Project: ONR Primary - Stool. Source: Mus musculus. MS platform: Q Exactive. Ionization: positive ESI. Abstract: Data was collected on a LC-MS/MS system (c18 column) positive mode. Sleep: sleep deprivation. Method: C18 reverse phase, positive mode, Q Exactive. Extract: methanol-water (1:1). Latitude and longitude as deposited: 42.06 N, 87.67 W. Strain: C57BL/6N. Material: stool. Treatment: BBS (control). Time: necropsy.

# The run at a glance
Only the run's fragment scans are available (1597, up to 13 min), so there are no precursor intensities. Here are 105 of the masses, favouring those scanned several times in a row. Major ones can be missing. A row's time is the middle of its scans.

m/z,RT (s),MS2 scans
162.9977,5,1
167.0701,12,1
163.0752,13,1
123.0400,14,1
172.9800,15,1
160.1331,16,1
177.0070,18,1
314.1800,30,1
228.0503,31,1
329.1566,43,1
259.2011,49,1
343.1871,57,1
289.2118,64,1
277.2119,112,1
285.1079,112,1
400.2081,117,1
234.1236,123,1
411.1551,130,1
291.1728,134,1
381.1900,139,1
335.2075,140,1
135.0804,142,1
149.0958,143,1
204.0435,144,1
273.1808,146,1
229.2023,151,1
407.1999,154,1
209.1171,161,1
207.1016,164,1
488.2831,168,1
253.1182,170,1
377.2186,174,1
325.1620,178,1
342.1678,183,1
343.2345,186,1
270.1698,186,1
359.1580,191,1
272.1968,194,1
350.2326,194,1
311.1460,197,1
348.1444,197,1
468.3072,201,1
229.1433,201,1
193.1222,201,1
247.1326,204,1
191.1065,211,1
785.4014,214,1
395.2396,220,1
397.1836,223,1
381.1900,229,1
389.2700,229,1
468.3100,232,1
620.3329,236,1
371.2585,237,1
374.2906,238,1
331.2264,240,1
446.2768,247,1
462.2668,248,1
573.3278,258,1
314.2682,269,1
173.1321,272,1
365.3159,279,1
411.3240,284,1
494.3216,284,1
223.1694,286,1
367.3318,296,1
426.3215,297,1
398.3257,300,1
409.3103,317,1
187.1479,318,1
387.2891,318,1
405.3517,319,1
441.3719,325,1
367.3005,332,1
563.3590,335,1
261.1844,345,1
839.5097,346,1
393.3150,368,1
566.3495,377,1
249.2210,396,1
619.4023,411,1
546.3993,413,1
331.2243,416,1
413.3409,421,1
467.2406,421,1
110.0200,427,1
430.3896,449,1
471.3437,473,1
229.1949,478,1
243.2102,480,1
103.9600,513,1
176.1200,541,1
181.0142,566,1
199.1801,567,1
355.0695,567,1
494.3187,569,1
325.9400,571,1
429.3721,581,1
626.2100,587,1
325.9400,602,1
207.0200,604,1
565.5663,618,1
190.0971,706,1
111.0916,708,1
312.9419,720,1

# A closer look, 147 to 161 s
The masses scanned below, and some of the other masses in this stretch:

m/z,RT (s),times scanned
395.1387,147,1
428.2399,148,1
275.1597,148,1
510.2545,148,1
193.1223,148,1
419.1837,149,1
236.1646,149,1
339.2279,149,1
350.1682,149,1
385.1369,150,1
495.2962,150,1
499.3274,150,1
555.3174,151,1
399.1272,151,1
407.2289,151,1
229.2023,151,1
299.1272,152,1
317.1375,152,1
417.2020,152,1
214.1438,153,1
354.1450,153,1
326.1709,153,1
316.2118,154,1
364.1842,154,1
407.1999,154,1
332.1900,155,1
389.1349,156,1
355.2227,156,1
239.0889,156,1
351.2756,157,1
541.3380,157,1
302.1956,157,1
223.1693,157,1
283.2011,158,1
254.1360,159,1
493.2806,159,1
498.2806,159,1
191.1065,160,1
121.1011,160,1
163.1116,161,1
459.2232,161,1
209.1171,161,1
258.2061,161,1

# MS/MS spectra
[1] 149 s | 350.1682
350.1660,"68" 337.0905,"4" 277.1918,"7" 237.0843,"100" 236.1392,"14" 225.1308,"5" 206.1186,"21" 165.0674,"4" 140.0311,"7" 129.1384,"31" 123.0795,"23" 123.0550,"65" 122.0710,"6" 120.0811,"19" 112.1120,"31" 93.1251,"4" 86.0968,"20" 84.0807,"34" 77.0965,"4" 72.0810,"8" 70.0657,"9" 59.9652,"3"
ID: Low-mass fragments fit 129.1384 C7H17N2+, 122.0710 C6H8N3+, 120.0811 C8H10N+, 112.1120 C7H14N+, 86.0968 C5H12N+, 84.0807 C5H10N+, 72.0810 C4H10N+, 70.0657 C4H8N+.

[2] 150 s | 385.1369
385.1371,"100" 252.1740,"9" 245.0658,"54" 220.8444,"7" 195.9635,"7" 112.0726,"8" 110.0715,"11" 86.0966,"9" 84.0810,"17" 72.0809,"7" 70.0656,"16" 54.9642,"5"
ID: Ion formula probably C18H22N2NaO6+. This ion alone may not settle the call. Estimated probability 0.88.
Peak formulas, by exact mass: 70.0656 C4H8N+ | 72.0809 C4H10N+ | 84.0810 C5H10N+ | 86.0966 C5H12N+ | 112.0726 C4H11NNaO+ | 245.0658 C11H12NNaO4+• | 385.1371 C18H22N2NaO6+ precursor

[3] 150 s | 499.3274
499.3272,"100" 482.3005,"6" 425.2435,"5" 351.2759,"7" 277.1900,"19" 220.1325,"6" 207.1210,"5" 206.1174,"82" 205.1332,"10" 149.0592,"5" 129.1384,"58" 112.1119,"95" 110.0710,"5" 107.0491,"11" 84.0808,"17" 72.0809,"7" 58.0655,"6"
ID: Tentatively O=C(CCc1ccccc1O)NCCCNCCCCNCCCNC(=O)CCc1ccccc1O or a related isomer (C28H42N4O4, [M+H]+). Estimated probability 0.51. Likely class: Phenols.
Peak formulas, by exact mass: 58.0655 C3H8N+ | 72.0809 C4H10N+ | 84.0808 C5H10N+ | 107.0491 C7H7O+ | 110.0710 C5H8N3+ | 112.1119 C7H14N+ | 129.1384 C7H17N2+ | 149.0592 C9H9O2+ | 205.1332 C12H17N2O+ | 206.1174 C12H16NO2+ | 220.1325 C13H18NO2+ | 277.1900 C16H25N2O2+ | 351.2759 C19H35N4O2+ | 425.2435 C25H33N2O4+ | 482.3005 C28H40N3O4+ | 499.3272 C28H43N4O4+ precursor
Chance of each structure for C28H42N4O4 [M+H]+: O=C(CCc1ccccc1O)NCCCNCCCCNCCCNC(=O)CCc1ccccc1O: 0.17 | NCCCNCCCCN(CCCNC(=O)CCc1ccc(O)cc1)C(=O)CCc1ccc(O)cc1 (in silico): 0.07 | O=C(CCc1ccc(O)cc1)NCCCNCCCCNCCCNC(=O)CCc1ccc(O)cc1: 0.04 | other: 0.72

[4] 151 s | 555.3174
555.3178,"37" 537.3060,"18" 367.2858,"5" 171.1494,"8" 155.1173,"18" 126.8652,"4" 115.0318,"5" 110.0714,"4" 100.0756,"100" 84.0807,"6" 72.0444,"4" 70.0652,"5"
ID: C30H43N4O6+; most likely C30H42N4O6 as [M+H]+. No structure assigned. This scan alone may not settle the call. Estimated probability 0.86.
Peak formulas, by exact mass: 70.0652 C4H8N+ | 72.0444 C3H6NO+ | 84.0807 C5H10N+ | 100.0756 C5H10NO+ | 110.0714 C5H8N3+ | 155.1173 C8H15N2O+ | 171.1494 C9H19N2O+ | 537.3060 C30H41N4O5+ | 555.3178 C30H43N4O6+ precursor

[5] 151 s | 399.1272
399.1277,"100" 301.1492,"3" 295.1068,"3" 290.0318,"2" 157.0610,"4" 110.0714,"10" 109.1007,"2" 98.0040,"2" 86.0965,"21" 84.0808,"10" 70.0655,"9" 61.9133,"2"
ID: [M+Na]+ of C17H20N4O6; best candidate, uncertain: Riboflavin, Cc1cc2nc3c(=O)[nH]c(=O)nc-3n(CC(O)C(O)C(O)CO)c2cc1C. Estimated probability 0.68.
Peak formulas, by exact mass: 70.0655 C4H8N+ | 84.0808 C5H10N+ | 86.0965 C5H12N+ | 109.1007 C8H13+ | 110.0714 C5H8N3+ | 157.0610 C6H9N2O3+ | 399.1277 C17H20N4NaO6+ precursor
Chance of each structure for C17H20N4O6 [M+Na]+: Riboflavin, Cc1cc2nc3c(=O)[nH]c(=O)nc-3n(CC(O)C(O)C(O)CO)c2cc1C: 0.68 | other: 0.32

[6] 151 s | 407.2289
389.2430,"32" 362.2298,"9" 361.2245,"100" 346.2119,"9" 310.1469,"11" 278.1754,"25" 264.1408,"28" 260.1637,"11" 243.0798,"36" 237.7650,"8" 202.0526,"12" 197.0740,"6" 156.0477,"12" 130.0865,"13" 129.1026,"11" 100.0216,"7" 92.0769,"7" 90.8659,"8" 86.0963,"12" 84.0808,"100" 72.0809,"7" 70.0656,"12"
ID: Ranked ion formulas (unconfirmed): C20H31N4O5+, score 0.12. Neutral losses: CH2O2 to 361.2245. Low-mass fragments fit 130.0865 C6H12NO2+, 129.1026 C6H13N2O+, 86.0963 C5H12N+, 84.0808 C5H10N+, 72.0809 C4H10N+, 70.0656 C4H8N+.

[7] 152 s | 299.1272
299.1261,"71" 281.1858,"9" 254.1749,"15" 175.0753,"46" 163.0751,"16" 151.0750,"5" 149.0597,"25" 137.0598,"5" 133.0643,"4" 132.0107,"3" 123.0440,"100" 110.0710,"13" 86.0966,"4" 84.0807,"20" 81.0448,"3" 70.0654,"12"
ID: Low-mass fragments fit 123.0440 C7H7O2+, 110.0710 C5H8N3+, 84.0807 C5H10N+, 70.0654 C4H8N+.

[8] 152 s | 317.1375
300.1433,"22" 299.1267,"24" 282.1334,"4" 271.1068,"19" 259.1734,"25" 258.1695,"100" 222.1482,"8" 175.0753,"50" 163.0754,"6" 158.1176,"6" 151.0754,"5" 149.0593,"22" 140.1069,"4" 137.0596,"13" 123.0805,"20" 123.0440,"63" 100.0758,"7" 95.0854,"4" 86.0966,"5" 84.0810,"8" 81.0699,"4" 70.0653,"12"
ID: Ranked ion formulas (unconfirmed): C12H22N4O4P+, score 0.43. Neutral losses: H2O to 299.1267. Low-mass fragments fit 158.1176 C8H16NO2+, 123.0805 C8H11O+, 123.0440 C7H7O2+, 100.0758 C5H10NO+, 86.0966 C5H12N+, 84.0810 C5H10N+, 70.0653 C4H8N+.

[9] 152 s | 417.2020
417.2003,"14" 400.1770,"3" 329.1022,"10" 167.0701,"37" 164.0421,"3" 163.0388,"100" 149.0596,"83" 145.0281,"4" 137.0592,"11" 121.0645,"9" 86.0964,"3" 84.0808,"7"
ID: Ranked ion formulas (unconfirmed): C22H29N2O6+, score 0.84. If right, neutral C22H28N2O6, [M+H]+. If C22H29N2O6+: assigned product ions: 329.1022 C18H17O6+, 167.0701 C9H11O3+, 163.0388 C9H7O3+, 149.0596 C9H9O2+, 137.0592 C8H9O2+, 121.0645 C8H9O+, 84.0808 C5H10N+.

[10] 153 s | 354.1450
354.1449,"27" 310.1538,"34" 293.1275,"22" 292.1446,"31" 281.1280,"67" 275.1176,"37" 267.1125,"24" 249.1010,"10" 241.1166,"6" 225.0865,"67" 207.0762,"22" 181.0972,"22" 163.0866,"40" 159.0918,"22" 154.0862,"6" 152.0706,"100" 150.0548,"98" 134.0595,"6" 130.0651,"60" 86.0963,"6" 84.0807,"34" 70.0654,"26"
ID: C19H20N3O4+; most likely C19H19N3O4 as [M+H]+. No structure assigned. Estimated probability 0.86.
Peak formulas, by exact mass: 70.0654 C4H8N+ | 84.0807 C5H10N+ | 86.0963 C5H12N+ | 130.0651 C9H8N+ | 134.0595 C8H8NO+ | 150.0548 C8H8NO2+ | 152.0706 C8H10NO2+ | 154.0862 C8H12NO2+ | 159.0918 C10H11N2+ | 163.0866 C9H11N2O+ | 181.0972 C9H13N2O2+ | 207.0762 C10H11N2O3+ | 225.0865 C10H13N2O4+ | 267.1125 C16H15N2O2+ | 275.1176 C18H15N2O+ | 281.1280 C17H17N2O2+ | 292.1446 C18H18N3O+ | 293.1275 C18H17N2O2+ | 310.1538 C18H20N3O2+ | 354.1449 C19H20N3O4+ precursor
Chance of each structure for C19H19N3O4 [M+H]+: Cc1ncc(CO)c(C2NC(C(=O)O)Cc3c2[nH]c2ccccc32)c1O: 0.46 | Cc1ncc(CO)c(C=NC(Cc2c[nH]c3ccccc23)C(=O)O)c1O: 0.09 | O=C(O)C1=CC(=CC=NC(Cc2c[nH]c3ccccc23)C(=O)O)CCN1: 0.03 | other: 0.42

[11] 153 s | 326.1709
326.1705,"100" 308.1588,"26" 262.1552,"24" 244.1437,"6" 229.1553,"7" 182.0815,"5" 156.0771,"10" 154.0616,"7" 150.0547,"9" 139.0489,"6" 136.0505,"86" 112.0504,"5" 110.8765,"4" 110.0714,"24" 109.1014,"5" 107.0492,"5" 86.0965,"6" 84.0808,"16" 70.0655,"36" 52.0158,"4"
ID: C15H24N3O5+; most likely C15H23N3O5 as [M+H]+. No structure assigned. Estimated probability 0.80.
Peak formulas, by exact mass: 70.0655 C4H8N+ | 84.0808 C5H10N+ | 86.0965 C5H12N+ | 107.0492 C7H7O+ | 109.1014 C8H13+ | 110.0714 C5H8N3+ | 112.0504 C4H6N3O+ | 136.0505 C6H6N3O+ | 150.0547 C8H8NO2+ | 154.0616 C6H8N3O2+ | 156.0771 C6H10N3O2+ | 182.0815 C9H12NO3+ | 229.1553 C11H21N2O3+ | 244.1437 C14H18N3O+ | 262.1552 C14H20N3O2+ | 326.1705 C15H24N3O5+ precursor
Chance of each structure for C15H23N3O5 [M+H]+: O=C(O)CCCCCCCC(=O)NC(Cc1cnc[nH]1)C(=O)O (in silico): 0.17 | other: 0.83

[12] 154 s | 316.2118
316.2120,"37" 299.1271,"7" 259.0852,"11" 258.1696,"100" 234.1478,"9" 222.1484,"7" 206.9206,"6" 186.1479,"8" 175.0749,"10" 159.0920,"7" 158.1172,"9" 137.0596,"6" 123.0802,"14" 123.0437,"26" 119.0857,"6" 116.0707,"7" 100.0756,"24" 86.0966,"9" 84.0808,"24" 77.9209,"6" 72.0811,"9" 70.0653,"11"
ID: Ion formula probably C16H30NO5+. Estimated probability 0.66.
Peak formulas, by exact mass: 70.0653 C4H8N+ | 72.0811 C4H10N+ | 84.0808 C5H10N+ | 86.0966 C5H12N+ | 100.0756 C5H10NO+ | 116.0707 C5H10NO2+ | 119.0857 C9H11+ | 123.0437 C7H7O2+ | 123.0802 C8H11O+ | 137.0596 C8H9O2+ | 158.1172 C8H16NO2+ | 186.1479 C10H20NO2+ | 222.1484 C13H20NO2+ | 234.1478 C14H20NO2+ | 258.1696 C13H24NO4+ | 316.2120 C16H30NO5+ precursor

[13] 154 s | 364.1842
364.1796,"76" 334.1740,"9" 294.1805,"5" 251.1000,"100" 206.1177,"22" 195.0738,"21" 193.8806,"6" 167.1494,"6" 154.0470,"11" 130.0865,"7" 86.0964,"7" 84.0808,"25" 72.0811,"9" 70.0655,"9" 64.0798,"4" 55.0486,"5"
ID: Ranked ion formulas (unconfirmed): C16H27N3NaO5+, score 0.15. Low-mass fragments fit 130.0865 C6H12NO2+, 86.0964 C5H12N+, 84.0808 C5H10N+, 72.0811 C4H10N+, 70.0655 C4H8N+.

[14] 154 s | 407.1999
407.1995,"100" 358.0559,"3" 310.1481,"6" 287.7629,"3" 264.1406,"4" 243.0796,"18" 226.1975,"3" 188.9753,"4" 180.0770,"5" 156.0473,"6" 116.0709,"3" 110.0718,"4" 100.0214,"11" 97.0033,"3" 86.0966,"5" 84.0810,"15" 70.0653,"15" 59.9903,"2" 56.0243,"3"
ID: Ranked ion formulas (unconfirmed): C21H31N2O4S+, score 0.18. Low-mass fragments fit 116.0709 C5H10NO2+, 86.0966 C5H12N+, 84.0810 C5H10N+, 70.0653 C4H8N+.

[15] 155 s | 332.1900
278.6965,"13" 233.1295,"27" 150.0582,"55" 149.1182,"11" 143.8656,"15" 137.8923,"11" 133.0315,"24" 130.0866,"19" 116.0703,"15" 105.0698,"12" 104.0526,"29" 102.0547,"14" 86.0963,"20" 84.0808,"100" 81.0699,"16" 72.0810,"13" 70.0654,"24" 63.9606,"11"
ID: Ion formula probably C16H30NO4S+. This scan alone may not settle the call. Estimated probability 0.65.
Peak formulas, by exact mass: 70.0654 C4H8N+ | 72.0810 C4H10N+ | 81.0699 C6H9+ | 84.0808 C5H10N+ | 86.0963 C5H12N+ | 102.0547 C4H8NO2+ | 104.0526 C4H10NS+ | 105.0698 C8H9+ | 116.0703 C5H10NO2+ | 130.0866 C6H12NO2+ | 133.0315 C5H9O2S+ | 150.0582 C5H12NO2S+

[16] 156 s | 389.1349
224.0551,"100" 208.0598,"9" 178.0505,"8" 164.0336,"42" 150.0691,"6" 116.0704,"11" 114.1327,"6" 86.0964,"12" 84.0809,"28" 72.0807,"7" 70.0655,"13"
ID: Ranked ion formulas (unconfirmed): C19H21N2O7+, score 0.23. Low-mass fragments fit 116.0704 C5H10NO2+, 86.0964 C5H12N+, 84.0809 C5H10N+, 72.0807 C4H10N+, 70.0655 C4H8N+.

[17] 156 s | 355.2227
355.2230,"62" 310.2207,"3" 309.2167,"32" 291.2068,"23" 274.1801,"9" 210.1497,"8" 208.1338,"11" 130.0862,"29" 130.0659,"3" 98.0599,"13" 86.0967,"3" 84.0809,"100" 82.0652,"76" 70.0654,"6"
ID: Ion formula probably C18H31N2O5+. This scan alone may not settle the call. Estimated probability 0.83.
Peak formulas, by exact mass: 70.0654 C4H8N+ | 82.0652 C5H8N+ | 84.0809 C5H10N+ | 98.0599 C5H8NO+ | 130.0862 C6H12NO2+ | 208.1338 C12H18NO2+ | 210.1497 C12H20NO2+ | 274.1801 C17H24NO2+ | 291.2068 C17H27N2O2+ | 309.2167 C17H29N2O3+ | 355.2230 C18H31N2O5+ precursor

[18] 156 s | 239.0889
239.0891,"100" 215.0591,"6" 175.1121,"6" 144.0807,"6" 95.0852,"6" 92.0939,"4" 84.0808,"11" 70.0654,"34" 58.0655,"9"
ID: Low-mass fragments fit 144.0807 C10H10N+, 95.0852 C7H11+, 84.0808 C5H10N+, 70.0654 C4H8N+, 58.0655 C3H8N+.

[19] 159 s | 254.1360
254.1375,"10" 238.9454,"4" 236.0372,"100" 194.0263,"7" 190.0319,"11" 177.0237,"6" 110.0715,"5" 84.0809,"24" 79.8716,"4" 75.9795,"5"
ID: Composition C11H21NNaO4+; not identified further. This ion alone may not settle the call. Much of the strong signal is not assigned to this ion.

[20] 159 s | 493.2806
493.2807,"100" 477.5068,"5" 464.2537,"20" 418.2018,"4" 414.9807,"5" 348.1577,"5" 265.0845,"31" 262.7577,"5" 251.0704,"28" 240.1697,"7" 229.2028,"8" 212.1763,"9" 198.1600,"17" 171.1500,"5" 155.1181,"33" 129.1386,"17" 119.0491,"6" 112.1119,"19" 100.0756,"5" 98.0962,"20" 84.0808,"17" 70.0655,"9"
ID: Tentatively O=C1C2c3cc(ccc3OC2c2ccc(O)cc2)C2CC(O)=NCCCN1CCCCNCCCN2 or a related isomer (C28H36N4O4, [M+H]+). Estimated probability 0.51. Likely class: 2-arylbenzofuran flavonoids.
Peak formulas, by exact mass: 70.0655 C4H8N+ | 84.0808 C5H10N+ | 98.0962 C6H12N+ | 100.0756 C5H10NO+ | 112.1119 C7H14N+ | 119.0491 C8H7O+ | 129.1386 C7H17N2+ | 155.1181 C8H15N2O+ | 171.1500 C9H19N2O+ | 198.1600 C10H20N3O+ | 212.1763 C11H22N3O+ | 229.2028 C11H25N4O+ | 240.1697 C12H22N3O2+ | 251.0704 C16H11O3+ | 265.0845 C15H11N3O2+• | 418.2018 C26H28NO4+ | 464.2537 C27H34N3O4+ | 493.2807 C28H37N4O4+ precursor
Chance of each structure for C28H36N4O4 [M+H]+: O=C1C2c3cc(ccc3OC2c2ccc(O)cc2)C2CC(O)=NCCCN1CCCCNCCCN2: 0.37 | O=C1CC2NCCCCNCCCN(CCCN1)C(=O)C1c3cc2ccc3OC1c1ccc(O)cc1: 0.08 | O=C1CC2NCCCNCCCCN(CCCN1)C(=O)C=Cc1ccc(O)c(c1)Oc1ccc2cc1: 0.08 | O=C1CC2NCCCNCCCCN(CCCN1)C(=O)C1c3c(cccc32)OC1c1ccc(O)cc1: 0.06 | other: 0.41

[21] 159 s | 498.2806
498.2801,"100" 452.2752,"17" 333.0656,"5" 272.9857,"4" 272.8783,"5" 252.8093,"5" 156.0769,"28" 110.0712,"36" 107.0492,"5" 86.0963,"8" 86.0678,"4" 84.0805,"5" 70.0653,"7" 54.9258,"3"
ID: Ion formula probably C24H40N3O8+. Estimated probability 0.72. Likely class: Carboxylic acids and derivatives. This scan alone may not settle the call.
Peak formulas, by exact mass: 70.0653 C4H8N+ | 84.0805 C5H10N+ | 86.0963 C5H12N+ | 107.0492 C7H7O+ | 110.0712 C5H8N3+ | 156.0769 C6H10N3O2+ | 452.2752 C23H38N3O6+ | 498.2801 C24H40N3O8+ precursor

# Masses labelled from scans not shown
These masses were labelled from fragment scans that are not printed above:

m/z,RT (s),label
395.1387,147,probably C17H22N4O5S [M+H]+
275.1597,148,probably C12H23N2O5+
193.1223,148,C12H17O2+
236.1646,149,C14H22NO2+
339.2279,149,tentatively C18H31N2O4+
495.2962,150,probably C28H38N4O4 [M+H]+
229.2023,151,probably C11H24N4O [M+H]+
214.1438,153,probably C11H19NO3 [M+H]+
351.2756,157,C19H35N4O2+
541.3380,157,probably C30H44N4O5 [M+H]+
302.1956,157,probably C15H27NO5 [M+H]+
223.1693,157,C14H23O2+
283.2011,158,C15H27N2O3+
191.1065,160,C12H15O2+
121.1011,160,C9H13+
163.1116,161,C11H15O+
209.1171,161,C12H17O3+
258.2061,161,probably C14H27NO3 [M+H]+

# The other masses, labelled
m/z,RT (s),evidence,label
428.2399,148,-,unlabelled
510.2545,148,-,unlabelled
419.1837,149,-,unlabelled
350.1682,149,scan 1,unlabelled
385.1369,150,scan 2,tentatively C18H22N2NaO6+
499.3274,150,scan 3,"tentatively O=C(CCc1ccccc1O)NCCCNCCCCNCCCNC(=O)CCc1ccccc1O or an isomer, C28H42N4O4 [M+H]+"
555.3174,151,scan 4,probably C30H42N4O6 [M+H]+
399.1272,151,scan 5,"tentatively Riboflavin, C17H20N4O6 [M+Na]+"
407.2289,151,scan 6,unlabelled
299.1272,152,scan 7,unlabelled
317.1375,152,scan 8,unlabelled
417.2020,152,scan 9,unlabelled
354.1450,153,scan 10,probably C19H19N3O4 [M+H]+
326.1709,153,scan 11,probably C15H23N3O5 [M+H]+
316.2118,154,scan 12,tentatively C16H30NO5+
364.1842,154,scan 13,unlabelled
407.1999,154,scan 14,unlabelled
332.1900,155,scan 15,tentatively C16H30NO4S+
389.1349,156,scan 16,unlabelled
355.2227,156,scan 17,tentatively C18H31N2O5+
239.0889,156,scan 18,unlabelled
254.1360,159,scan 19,probably C11H21NNaO4+ (the spectrum may be mixed)
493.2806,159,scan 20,"tentatively O=C1C2c3cc(ccc3OC2c2ccc(O)cc2)C2CC(O)=NCCCN1CCCCNCCCN2 or an isomer, C28H36N4O4 [M+H]+"
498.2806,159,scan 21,tentatively C24H40N3O8+
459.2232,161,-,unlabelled